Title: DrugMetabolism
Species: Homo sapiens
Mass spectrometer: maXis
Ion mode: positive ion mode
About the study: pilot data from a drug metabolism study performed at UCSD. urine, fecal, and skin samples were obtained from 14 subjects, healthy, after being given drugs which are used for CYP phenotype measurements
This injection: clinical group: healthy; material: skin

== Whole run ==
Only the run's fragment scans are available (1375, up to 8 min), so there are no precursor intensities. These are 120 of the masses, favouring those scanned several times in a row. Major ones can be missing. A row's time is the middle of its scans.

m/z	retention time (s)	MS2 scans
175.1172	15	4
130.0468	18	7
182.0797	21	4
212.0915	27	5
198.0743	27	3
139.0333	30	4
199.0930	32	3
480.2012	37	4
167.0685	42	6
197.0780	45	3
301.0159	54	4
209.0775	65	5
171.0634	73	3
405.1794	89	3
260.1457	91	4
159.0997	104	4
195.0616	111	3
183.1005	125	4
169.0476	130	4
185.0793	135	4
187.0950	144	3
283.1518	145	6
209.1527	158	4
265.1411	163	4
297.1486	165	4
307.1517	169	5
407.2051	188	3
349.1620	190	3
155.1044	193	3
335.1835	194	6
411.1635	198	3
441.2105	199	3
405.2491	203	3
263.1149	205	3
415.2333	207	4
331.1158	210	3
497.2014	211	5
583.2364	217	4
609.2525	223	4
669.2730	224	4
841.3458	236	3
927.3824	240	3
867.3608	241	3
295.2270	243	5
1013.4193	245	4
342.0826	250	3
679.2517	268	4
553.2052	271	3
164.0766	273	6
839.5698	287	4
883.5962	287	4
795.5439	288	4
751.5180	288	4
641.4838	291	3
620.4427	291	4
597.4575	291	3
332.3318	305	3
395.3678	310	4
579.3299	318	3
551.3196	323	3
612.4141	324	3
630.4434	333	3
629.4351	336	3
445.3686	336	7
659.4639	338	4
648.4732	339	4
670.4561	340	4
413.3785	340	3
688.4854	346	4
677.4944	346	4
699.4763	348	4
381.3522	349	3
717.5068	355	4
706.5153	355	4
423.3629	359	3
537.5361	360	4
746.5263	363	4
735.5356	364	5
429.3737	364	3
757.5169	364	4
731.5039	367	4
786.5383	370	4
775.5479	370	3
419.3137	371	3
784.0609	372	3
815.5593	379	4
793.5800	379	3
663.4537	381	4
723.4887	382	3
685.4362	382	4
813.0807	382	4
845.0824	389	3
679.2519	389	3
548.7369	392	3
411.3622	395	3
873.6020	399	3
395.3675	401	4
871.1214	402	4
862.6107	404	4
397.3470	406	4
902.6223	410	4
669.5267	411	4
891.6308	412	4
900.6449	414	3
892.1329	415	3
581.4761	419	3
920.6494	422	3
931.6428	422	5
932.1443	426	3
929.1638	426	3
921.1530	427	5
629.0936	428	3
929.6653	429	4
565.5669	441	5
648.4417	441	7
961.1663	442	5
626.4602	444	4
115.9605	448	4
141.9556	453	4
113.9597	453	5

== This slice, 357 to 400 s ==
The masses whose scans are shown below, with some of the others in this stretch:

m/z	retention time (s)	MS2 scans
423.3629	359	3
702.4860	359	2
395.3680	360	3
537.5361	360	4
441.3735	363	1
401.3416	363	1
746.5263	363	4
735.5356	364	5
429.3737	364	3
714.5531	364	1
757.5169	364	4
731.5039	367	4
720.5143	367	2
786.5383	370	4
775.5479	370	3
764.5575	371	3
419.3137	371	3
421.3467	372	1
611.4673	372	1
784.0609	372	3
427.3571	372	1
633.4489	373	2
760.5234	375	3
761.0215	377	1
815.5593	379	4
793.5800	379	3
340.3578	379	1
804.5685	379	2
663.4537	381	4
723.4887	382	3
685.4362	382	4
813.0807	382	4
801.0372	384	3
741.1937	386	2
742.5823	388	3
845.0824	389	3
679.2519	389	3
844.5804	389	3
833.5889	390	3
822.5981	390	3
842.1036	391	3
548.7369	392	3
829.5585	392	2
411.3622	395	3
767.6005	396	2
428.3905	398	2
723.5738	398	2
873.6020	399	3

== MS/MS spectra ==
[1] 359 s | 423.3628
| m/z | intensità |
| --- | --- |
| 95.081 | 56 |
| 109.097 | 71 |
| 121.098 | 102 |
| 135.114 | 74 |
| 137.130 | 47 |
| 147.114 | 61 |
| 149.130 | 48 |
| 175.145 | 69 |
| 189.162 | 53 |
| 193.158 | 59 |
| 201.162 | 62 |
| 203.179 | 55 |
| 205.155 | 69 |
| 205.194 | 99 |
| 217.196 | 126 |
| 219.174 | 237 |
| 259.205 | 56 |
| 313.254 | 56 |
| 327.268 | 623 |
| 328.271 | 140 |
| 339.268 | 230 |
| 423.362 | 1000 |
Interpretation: Tentative composition C30H47O+. (p = 0.88).
Fragment ions:
- 423.362 = C30H47O+ (precursor)
- 339.268 = C24H35O+ loss of C6H12
- 327.268 = C23H35O+ loss of C7H12
- 313.254 = C22H33O+
- 259.205 = C18H27O+
- 219.174 = C15H23O+
- 217.196 = C16H25+
- 205.194 = C15H25+
- 203.179 = C15H23+
- 201.162 = C15H21+
- 193.158 = C13H21O+
- 189.162 = C14H21+

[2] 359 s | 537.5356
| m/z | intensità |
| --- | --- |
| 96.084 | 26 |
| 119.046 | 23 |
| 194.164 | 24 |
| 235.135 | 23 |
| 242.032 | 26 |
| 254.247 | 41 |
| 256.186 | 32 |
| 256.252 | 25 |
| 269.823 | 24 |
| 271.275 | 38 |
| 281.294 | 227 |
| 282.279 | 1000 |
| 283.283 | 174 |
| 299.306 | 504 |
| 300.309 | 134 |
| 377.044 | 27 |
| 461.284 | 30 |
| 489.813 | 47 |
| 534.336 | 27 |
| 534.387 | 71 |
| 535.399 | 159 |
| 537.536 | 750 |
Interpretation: [M+H]+ of C34H68N2O2; a weak lead is N-[2-(hexadecanoylamino)ethyl]hexadecanamide, CCCCCCCCCCCCCCCC(=O)NCCNC(=O)CCCCCCCCCCCCCCC or something close to it. (p = 0.64). Class: Fatty Acyls.
Fragment ions:
- 537.536 = C34H69N2O2+ (precursor)
- 299.306 = C18H39N2O+
- 282.279 = C18H36NO+
- 281.294 = C18H37N2+
- 254.247 = C16H32NO+

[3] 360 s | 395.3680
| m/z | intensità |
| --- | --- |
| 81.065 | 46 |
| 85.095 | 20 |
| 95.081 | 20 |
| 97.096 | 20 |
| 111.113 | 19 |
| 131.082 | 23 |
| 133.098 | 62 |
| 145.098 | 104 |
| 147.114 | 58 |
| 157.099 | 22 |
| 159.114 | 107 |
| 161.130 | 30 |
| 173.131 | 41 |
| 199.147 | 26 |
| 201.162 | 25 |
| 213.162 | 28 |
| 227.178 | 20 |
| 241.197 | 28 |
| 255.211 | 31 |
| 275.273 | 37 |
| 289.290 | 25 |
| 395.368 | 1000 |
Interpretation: Tentative composition C29H47+.

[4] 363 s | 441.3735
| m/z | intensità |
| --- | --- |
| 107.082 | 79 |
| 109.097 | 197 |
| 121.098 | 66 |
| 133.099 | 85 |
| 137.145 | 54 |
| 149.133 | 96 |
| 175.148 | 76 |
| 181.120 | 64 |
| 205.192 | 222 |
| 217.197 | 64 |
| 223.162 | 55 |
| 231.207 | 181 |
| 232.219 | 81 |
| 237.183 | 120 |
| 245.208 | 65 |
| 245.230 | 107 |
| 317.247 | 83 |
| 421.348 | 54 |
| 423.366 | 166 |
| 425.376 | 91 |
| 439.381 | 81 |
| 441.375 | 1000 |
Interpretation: Ion formula C30H49O2+; adduct and structure open.

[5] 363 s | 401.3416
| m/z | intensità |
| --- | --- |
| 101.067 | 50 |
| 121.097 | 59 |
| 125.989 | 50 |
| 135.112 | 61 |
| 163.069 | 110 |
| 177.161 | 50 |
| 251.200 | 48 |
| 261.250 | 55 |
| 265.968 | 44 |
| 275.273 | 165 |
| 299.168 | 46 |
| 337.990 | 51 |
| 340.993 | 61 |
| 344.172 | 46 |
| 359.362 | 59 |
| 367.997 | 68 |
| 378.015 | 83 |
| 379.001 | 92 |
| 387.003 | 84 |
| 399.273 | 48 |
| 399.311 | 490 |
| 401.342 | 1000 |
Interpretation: Tentative composition C27H45O2+. This scan alone may not settle the call.

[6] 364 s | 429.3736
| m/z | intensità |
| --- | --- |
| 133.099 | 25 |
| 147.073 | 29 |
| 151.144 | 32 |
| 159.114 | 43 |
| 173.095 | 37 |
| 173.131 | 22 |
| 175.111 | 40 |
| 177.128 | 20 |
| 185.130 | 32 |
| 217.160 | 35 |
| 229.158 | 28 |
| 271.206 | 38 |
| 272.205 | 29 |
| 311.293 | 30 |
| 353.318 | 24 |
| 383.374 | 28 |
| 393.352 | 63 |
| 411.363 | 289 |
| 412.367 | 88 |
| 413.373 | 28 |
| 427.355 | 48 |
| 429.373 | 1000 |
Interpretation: Ion formula C29H49O2+; adduct and structure open. (p = 0.94).
Fragment ions:
- 429.373 = C29H49O2+ (precursor)
- 411.363 = C29H47O+ loss of H2O
- 393.352 = C29H45+ loss of 2 H2O
- 353.318 = C26H41+ loss of C3H8O2
- 311.293 = C20H39O2+
- 271.206 = C19H27O+
- 229.158 = C16H21O+
- 185.130 = C14H17+
- 177.128 = C12H17O+
- 175.111 = C12H15O+
- 173.131 = C13H17+
- 173.095 = C12H13O+

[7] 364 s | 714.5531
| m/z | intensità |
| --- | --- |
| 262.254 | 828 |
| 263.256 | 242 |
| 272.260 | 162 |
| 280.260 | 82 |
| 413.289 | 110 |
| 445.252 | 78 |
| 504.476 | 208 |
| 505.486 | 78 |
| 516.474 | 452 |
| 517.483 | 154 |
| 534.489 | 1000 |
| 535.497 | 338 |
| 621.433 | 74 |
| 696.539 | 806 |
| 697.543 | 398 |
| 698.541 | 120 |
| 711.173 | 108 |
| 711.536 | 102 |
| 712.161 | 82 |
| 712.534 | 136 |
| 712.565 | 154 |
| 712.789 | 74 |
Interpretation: Tentatively the lipid HexCer 34:2;O3 (C40H75NO9, [M+H]+). (p = 0.58).
Fragment ions:
- 696.539 = C40H74NO8+ loss of H2O
- 534.489 = C34H64NO3+
- 517.483 = C31H65O5+
- 516.474 = C34H62NO2+
- 504.476 = C33H62NO2+
- 413.289 = C23H41O6+
- 280.260 = C18H34NO+
- 272.260 = C16H34NO2+
- 262.254 = C18H32N+

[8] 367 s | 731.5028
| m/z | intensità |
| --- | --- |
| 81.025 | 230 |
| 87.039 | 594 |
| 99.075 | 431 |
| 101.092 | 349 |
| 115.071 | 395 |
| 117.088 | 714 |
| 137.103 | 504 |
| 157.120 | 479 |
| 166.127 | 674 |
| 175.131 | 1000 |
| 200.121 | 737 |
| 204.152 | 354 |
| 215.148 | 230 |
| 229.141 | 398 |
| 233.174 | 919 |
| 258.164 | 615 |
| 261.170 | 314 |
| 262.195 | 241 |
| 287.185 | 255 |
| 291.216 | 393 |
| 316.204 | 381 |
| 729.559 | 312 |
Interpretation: Tentative composition C41H73NaO7P+. Another ion of the same compound would help confirm this.

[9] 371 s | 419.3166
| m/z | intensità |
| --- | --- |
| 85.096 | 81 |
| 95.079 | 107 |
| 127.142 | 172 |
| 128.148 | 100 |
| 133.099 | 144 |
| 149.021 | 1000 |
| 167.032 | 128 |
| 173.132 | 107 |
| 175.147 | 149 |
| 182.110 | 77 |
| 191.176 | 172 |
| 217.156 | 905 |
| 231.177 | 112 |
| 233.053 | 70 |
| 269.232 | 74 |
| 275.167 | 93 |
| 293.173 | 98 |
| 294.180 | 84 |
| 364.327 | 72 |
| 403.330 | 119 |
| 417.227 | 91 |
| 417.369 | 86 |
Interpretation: Ion formula C26H43O4+; adduct and structure open. This scan alone may not settle the call. Some main peaks are unassigned, so the spectrum may be mixed.

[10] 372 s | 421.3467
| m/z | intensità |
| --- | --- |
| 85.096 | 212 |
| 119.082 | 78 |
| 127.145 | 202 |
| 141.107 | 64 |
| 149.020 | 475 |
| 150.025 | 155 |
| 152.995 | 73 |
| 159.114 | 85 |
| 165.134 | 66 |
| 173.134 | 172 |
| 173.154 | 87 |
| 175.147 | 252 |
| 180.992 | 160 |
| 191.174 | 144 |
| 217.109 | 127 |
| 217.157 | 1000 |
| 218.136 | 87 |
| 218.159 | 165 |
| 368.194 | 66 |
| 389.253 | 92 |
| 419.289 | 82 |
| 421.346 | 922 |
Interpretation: Tentative composition C30H45O+. This scan alone may not settle the call.

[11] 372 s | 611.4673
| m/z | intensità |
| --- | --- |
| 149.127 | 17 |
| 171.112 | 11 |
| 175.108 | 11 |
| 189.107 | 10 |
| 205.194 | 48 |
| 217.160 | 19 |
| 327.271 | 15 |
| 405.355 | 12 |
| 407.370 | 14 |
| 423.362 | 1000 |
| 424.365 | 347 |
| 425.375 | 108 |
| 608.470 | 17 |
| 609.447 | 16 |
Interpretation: Ion C39H63O5+, likely [M+H]+ of C39H62O5; structure open. (p = 0.89). Class: Prenol lipids.
Fragment ions:
- 425.375 = C30H49O+
- 423.362 = C30H47O+
- 205.194 = C15H25+

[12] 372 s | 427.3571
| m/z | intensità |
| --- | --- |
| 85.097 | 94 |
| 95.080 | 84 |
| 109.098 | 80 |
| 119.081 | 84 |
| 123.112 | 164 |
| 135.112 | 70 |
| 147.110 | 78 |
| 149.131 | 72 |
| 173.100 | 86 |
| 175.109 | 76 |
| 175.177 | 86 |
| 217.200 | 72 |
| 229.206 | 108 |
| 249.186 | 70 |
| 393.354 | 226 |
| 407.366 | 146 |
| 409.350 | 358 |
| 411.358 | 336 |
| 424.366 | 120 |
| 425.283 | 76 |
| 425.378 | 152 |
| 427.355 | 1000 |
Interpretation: Tentative composition C29H47O2+.

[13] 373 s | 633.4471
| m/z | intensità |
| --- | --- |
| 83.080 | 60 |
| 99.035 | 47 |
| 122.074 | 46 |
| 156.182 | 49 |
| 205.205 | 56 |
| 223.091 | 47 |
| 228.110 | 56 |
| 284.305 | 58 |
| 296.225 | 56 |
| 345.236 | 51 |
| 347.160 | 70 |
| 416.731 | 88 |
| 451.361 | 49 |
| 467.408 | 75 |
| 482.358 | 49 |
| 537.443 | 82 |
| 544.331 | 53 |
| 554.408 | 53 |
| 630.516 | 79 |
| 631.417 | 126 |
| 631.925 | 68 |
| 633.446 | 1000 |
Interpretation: Elutes with scan 11, and together they fit one molecule, C39H62O5, as [M+H]+ there and [M+Na]+ here. That would make the ion C39H62NaO5+.

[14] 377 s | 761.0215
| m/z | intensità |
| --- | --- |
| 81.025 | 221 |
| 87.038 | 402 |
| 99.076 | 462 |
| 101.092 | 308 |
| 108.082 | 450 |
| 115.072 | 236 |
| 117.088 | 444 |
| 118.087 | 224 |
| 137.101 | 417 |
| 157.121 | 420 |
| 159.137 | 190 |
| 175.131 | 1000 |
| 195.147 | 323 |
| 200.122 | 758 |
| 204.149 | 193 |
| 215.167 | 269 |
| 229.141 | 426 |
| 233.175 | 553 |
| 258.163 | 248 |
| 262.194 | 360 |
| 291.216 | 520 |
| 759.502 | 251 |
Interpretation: By mass alone: 118.087 C5H12NO2+, 108.082 C7H10N+. No confident formula. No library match.

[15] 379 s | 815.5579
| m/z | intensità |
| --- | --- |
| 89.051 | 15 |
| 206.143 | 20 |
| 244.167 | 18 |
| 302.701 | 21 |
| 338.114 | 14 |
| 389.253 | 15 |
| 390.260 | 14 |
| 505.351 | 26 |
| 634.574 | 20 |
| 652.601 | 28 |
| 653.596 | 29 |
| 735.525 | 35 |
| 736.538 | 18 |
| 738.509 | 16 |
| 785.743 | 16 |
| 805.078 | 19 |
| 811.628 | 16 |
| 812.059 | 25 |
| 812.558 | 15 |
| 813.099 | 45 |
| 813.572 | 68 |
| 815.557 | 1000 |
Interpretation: Ion formula C46H81NaO8P+; adduct and structure open. Another ion of the same compound would help confirm this.

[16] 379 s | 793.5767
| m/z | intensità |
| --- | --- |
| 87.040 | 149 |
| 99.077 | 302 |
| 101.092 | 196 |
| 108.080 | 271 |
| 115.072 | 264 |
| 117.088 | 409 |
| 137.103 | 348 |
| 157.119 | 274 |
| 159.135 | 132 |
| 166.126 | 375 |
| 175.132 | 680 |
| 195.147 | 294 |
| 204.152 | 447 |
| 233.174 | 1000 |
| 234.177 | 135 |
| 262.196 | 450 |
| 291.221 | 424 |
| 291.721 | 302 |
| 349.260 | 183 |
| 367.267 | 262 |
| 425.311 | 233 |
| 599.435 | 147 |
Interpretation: Tentative composition C44H83NaO8P+. Another ion of the same compound would help confirm this.

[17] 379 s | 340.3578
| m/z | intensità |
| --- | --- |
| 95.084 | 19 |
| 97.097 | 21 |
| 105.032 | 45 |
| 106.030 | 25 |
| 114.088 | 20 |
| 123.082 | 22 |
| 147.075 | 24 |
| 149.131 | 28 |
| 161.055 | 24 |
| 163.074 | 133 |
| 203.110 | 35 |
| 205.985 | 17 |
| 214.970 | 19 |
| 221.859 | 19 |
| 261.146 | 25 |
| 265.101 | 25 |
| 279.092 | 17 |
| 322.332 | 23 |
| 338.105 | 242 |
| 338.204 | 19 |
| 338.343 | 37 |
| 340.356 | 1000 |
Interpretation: Tentative composition C22H46NO+. This scan alone may not settle the call.

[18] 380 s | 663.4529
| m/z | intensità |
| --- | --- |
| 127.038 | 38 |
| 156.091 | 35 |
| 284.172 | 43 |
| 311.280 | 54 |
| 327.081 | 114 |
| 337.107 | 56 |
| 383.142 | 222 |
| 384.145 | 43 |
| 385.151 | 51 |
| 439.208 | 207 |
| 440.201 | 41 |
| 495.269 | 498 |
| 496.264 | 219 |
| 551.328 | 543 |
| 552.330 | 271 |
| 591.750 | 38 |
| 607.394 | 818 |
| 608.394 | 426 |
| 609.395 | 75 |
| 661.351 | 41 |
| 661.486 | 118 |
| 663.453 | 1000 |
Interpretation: Formula C42H63O4P, ion [M+H]+. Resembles Tris(2,4-di-tert-butylphenyl)phosphate (CC(C)(C)c1ccc(OP(=O)(Oc2ccc(C(C)(C)C)cc2C(C)(C)C)Oc2ccc(C(C)(C)C)cc2C(C)(C)C)c(C(C)(C)C)c1) but not peak for peak; possibly an isomer. Belongs to Organic phosphoric acids and derivatives.
Fragment ions:
- 663.453 = C42H64O4P+ (precursor)
- 607.394 = C38H56O4P+ loss of C4H8
- 551.328 = C34H48O4P+
- 495.269 = C30H40O4P+
- 383.142 = C22H24O4P+

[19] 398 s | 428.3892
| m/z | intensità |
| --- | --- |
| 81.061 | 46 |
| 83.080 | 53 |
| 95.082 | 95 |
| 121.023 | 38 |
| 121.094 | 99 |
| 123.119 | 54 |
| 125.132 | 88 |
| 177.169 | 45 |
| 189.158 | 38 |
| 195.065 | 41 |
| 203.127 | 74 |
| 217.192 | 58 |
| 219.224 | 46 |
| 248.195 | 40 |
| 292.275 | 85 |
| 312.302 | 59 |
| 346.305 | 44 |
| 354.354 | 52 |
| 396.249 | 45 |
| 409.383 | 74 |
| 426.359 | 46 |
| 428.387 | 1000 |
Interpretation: Tentative composition C29H50NO+. Another ion of the same compound would help confirm this.

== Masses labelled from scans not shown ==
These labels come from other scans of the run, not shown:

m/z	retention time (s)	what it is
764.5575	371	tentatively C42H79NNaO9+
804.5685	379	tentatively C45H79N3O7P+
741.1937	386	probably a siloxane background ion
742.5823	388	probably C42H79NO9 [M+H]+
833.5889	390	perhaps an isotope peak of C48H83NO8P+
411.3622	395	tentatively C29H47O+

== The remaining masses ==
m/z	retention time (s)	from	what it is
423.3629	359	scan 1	tentatively C30H47O+
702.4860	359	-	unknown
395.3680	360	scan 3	tentatively C29H47+
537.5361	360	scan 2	tentatively N-[2-(hexadecanoylamino)ethyl]hexadecanamide or an isomer, C34H68N2O2 [M+H]+, usually a lab contaminant
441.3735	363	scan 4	probably C30H49O2+
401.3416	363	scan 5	tentatively C27H45O2+
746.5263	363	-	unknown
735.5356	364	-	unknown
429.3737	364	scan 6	C29H49O2+
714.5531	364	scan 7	tentatively HexCer 34:2;O3, C40H75NO9 [M+H]+
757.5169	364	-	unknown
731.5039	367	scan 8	tentatively C41H73NaO7P+
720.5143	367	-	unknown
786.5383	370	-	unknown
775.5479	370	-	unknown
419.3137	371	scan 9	probably C26H43O4+ (the spectrum may be mixed)
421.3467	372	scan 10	tentatively C30H45O+
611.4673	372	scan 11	probably C39H62O5 [M+H]+
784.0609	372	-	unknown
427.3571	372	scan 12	tentatively C29H47O2+
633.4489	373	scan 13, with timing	probably [M+Na]+ of the molecule that gives 611.4673 (C39H62O5)
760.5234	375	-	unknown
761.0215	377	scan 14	unknown
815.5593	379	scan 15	probably C46H81NaO8P+
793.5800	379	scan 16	tentatively C44H83NaO8P+
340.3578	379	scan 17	tentatively C22H46NO+
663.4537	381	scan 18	tentatively Tris(2,4-di-tert-butylphenyl)phosphate or an isomer, C42H63O4P [M+H]+, usually a lab contaminant
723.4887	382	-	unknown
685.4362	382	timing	probably [M+Na]+ of the molecule that gives 663.4537 (tentatively Tris(2,4-di-tert-butylphenyl)phosphate or an isomer), usually a lab contaminant
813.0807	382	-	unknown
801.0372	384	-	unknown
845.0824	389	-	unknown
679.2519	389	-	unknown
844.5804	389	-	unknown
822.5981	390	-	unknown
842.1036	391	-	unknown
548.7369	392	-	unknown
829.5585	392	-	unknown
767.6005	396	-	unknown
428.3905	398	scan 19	tentatively C29H50NO+
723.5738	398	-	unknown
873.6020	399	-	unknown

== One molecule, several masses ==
- At 372 s, 2 masses probably come from one molecule, C39H62O5: 611.4673 [M+H]+ and 633.4489 [M+Na]+.
- At 381 s, 2 masses probably come from one molecule, tentatively Tris(2,4-di-tert-butylphenyl)phosphate or an isomer (C42H63O4P), usually a lab contaminant: 663.4537 [M+H]+ and 685.4362 [M+Na]+.